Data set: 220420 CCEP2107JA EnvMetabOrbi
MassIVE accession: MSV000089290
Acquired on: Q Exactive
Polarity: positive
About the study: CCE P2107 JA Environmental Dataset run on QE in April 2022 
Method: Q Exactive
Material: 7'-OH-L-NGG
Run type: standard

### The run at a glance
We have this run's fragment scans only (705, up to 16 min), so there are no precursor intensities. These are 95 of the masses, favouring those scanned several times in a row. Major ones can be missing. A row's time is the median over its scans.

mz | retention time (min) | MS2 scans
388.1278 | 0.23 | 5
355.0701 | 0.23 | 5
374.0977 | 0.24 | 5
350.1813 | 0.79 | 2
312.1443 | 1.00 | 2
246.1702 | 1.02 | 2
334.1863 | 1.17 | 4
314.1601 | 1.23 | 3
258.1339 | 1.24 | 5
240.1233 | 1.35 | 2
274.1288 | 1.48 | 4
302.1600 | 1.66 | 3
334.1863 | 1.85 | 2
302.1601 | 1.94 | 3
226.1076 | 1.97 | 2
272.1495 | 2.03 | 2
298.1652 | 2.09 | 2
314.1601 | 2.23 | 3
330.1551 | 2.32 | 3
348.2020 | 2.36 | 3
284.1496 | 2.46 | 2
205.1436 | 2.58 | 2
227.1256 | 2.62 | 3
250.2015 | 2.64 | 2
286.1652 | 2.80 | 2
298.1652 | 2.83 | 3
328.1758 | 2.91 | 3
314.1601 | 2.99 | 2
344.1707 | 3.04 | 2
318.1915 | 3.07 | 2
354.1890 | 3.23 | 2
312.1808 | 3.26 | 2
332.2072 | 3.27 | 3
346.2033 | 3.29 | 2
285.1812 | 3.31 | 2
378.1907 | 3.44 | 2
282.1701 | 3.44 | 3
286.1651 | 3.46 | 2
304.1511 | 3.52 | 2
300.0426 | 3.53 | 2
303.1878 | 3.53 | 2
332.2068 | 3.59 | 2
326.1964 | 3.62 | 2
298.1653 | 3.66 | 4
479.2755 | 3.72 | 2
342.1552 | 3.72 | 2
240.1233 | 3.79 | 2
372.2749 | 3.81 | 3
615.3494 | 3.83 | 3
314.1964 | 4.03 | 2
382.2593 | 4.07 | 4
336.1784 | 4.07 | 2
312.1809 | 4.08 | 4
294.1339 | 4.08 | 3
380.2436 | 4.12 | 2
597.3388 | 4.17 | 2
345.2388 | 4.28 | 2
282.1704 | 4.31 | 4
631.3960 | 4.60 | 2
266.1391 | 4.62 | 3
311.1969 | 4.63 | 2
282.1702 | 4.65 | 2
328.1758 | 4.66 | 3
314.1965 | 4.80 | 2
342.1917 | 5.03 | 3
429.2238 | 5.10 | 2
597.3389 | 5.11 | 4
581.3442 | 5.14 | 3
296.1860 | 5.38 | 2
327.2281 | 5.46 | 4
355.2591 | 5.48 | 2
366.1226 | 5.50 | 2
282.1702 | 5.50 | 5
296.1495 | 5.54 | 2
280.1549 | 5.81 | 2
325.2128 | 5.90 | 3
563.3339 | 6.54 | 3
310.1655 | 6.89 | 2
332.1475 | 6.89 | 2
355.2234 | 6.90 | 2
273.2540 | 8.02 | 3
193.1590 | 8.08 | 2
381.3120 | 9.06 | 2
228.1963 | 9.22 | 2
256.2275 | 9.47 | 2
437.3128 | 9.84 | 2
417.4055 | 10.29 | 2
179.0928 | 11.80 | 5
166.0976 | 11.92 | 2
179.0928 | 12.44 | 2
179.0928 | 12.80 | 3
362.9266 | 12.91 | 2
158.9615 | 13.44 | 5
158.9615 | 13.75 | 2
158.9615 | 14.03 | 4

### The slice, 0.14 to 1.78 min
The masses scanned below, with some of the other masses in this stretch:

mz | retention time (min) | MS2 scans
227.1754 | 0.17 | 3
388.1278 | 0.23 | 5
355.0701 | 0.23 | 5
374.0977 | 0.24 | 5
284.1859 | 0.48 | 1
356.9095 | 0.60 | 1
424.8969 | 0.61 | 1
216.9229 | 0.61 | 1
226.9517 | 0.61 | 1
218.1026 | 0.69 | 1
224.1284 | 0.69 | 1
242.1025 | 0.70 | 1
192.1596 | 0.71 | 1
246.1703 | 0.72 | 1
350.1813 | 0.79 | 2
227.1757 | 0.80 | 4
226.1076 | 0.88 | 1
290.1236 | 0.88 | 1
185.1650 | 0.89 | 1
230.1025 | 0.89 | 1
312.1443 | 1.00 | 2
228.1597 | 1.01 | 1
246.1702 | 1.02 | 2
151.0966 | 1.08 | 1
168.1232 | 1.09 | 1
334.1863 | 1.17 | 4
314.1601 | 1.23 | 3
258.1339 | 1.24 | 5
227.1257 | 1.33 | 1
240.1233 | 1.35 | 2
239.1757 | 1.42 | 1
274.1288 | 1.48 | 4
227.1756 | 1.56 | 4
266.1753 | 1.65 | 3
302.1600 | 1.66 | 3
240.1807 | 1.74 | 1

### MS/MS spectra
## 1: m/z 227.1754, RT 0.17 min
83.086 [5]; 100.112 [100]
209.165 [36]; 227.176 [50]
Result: Peaks explained: 209.165 C12H21N2O+, 100.112 C6H14N+, 83.086 C6H11+. The ion is C12H23N2O2+. Estimated probability 1.00.

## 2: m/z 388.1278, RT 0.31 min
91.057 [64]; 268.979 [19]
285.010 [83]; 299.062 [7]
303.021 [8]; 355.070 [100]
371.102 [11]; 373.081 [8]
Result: Reads as siloxane background ion. Estimated probability 0.95.

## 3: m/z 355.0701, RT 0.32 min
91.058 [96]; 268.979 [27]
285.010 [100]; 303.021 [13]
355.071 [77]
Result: Reads as siloxane background ion. Estimated probability 0.95.

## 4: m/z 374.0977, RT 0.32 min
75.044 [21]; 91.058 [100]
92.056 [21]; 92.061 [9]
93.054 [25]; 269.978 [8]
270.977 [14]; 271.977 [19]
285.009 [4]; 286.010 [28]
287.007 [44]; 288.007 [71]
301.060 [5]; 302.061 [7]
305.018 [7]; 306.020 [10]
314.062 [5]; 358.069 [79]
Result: Low-mass fragments fit 93.054 C3H9O3+, 75.044 C3H7O2+. No formula scored well. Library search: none.

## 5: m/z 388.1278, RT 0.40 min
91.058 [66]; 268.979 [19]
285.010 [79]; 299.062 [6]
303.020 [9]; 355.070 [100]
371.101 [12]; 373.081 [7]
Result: Reads as siloxane background ion. Estimated probability 0.95.

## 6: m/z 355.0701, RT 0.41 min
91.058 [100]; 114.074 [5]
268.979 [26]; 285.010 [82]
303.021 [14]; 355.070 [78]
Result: Reads as siloxane background ion. Estimated probability 0.95.

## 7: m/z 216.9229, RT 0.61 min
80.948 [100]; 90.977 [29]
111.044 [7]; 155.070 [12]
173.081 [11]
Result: Likely salt cluster ion: C2H2O4ClNa4+. Estimated probability 0.97.

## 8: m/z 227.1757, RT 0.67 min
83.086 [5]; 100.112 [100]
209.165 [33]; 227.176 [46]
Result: Fragments: 209.165 C12H21N2O+, 100.112 C6H14N+, 83.086 C6H11+. The ion is C12H23N2O2+. Estimated probability 1.00.

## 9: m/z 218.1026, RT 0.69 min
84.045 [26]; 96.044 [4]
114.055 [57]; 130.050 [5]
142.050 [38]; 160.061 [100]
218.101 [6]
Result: Peaks explained: 160.061 C6H10NO4+, 142.050 C6H8NO3+, 114.055 C5H8NO2+, 96.044 C5H6NO+, 84.045 C4H6NO+. C9H16NO5+; most likely C9H15NO5 as [M+H]+. No structure assigned. Estimated probability 1.00. Likely class: Carboxylic acids and derivatives.
Chance of each structure for C9H15NO5 [M+H]+: CC(=O)CCNC(CCC(=O)O)C(=O)O (in silico): 0.16; not listed: 0.84

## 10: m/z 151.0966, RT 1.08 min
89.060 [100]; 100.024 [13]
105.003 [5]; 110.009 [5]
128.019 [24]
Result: Likely Triethylene glycol, OCCOCCOCCO (C6H14O4, [M+H]+). Estimated probability 0.80. Likely class: Organooxygen compounds.
Chance of each structure for C6H14O4 [M+H]+: Triethylene glycol, OCCOCCOCCO: 0.80; not listed: 0.20

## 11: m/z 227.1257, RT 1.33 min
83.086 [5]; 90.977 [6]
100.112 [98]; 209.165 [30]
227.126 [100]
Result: Best ion formula, uncertain: C10H20NaO4+. This spectrum alone may not be enough to confirm it.

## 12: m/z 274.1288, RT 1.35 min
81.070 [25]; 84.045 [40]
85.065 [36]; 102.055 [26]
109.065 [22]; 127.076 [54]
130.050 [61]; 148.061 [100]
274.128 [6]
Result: C12H20NO6+; most likely C12H19NO6 as [M+H]+. No structure assigned. Estimated probability 0.74. Likely class: Carboxylic acids and derivatives.

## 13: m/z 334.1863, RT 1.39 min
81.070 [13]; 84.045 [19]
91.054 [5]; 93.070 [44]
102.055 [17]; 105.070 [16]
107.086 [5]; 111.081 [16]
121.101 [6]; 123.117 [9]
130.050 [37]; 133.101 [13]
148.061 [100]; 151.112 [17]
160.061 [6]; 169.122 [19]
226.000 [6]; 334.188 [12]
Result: Fragments: 169.122 C10H17O2+, 148.061 C5H10NO4+, 93.070 C7H9+, 84.045 C4H6NO+. C15H28NO7+; most likely C15H27NO7 as [M+H]+. No structure assigned. Estimated probability 0.98.
Chance of each structure for C15H27NO7 [M+H]+: CC(=CCNC(CCC(=O)O)C(=O)O)CCC(O)C(C)(O)CO (in silico): 0.13; not listed: 0.87

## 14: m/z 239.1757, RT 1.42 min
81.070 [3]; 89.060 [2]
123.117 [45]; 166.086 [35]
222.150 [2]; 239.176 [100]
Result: Fragment formulas: 166.086 C9H12NO2+, 123.117 C9H15+, 81.070 C6H9+. Best ion formula, uncertain: C13H23N2O2+. Estimated probability 0.67.

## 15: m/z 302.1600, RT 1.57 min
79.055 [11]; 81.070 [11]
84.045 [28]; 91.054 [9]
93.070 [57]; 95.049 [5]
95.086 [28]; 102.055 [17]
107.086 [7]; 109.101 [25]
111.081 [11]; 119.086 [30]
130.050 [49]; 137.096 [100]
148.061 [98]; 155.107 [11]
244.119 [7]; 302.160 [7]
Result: Peaks explained: 148.061 C5H10NO4+, 137.096 C9H13O+. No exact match. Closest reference: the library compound, CC(=CCNC(CCC(=O)O)C(=O)O)CCC=C(C)C(=O)O ([M+H]+ 314.1598), shifted by -12.0000 (-C). (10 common, 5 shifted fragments) Likely C14H23NO6, observed as [M+H]+. The formula is firmer than the structure.

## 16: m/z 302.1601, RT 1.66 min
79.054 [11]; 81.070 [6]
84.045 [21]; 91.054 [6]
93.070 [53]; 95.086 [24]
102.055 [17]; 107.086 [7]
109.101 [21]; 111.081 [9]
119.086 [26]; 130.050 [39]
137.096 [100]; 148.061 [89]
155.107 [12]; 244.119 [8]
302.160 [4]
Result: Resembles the [M+H]+ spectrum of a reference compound (CC(=CCNC(CCC(=O)O)C(=O)O)CCC=C(C)C(=O)O, m/z 314.1598); the precursor differs by -C. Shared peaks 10, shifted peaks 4. Formula C14H23NO6, [M+H]+. The formula is firmer than the structure.

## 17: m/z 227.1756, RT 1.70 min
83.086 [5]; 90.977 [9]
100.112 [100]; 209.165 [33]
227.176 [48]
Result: The ion is C12H23N2O2+. Estimated probability 1.00.

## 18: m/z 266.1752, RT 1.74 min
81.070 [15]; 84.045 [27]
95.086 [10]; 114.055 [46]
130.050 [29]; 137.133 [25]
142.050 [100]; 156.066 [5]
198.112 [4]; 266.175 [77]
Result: The ion is C15H24NO3+. Estimated probability 1.00.

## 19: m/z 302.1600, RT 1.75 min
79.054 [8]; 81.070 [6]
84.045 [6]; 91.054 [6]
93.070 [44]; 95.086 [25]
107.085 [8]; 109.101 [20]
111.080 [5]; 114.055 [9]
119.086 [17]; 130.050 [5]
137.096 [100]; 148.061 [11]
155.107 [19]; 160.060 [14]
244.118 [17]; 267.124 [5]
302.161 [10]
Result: The ion is C14H24NO6+. Estimated probability 1.00. Likely class: Carboxylic acids and derivatives.

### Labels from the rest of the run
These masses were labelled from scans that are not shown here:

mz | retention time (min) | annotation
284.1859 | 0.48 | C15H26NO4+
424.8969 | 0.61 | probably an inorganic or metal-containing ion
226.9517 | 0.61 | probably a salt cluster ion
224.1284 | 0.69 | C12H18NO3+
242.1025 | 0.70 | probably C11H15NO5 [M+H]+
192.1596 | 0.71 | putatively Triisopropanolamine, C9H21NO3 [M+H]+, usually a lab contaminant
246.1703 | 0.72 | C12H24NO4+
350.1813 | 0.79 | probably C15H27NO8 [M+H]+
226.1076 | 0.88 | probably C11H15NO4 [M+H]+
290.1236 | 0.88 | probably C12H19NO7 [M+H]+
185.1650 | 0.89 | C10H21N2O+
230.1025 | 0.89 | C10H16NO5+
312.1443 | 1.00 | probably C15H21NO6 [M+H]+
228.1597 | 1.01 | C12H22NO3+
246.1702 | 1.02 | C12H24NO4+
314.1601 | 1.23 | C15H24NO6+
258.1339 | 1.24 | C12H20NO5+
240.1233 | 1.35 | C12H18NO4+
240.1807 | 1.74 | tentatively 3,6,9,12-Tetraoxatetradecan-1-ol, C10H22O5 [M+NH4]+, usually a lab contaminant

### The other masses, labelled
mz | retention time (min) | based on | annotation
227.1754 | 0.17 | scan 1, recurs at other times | C12H23N2O2+ (perhaps background, or a peak's tail)
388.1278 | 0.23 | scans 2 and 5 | probably a siloxane background ion
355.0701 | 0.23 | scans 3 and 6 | probably a siloxane background ion
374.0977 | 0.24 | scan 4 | unknown
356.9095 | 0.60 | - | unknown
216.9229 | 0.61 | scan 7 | probably a salt cluster ion
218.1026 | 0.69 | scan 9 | probably C9H15NO5 [M+H]+
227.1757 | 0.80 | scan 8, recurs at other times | C12H23N2O2+ (perhaps background, or a peak's tail)
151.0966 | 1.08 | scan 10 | likely Triethylene glycol, C6H14O4 [M+H]+, usually a lab contaminant
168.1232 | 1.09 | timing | probably [M+NH4]+ of the molecule that gives 151.0966 (likely Triethylene glycol), usually a lab contaminant
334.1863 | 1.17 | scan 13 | probably C15H27NO7 [M+H]+
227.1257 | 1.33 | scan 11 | tentatively C10H20NaO4+
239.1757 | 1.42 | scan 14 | tentatively C13H23N2O2+
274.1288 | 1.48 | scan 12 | probably C12H19NO6 [M+H]+
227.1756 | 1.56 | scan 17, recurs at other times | C12H23N2O2+ (perhaps background, or a peak's tail)
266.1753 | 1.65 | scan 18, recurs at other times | C15H24NO3+ (perhaps background, or a peak's tail)
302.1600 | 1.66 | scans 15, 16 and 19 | probably C14H23NO6 [M+H]+

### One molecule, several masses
- At 1.08 min, 2 masses probably come from one molecule, likely Triethylene glycol (C6H14O4), usually a lab contaminant: 151.0966 [M+H]+ and 168.1232 [M+NH4]+.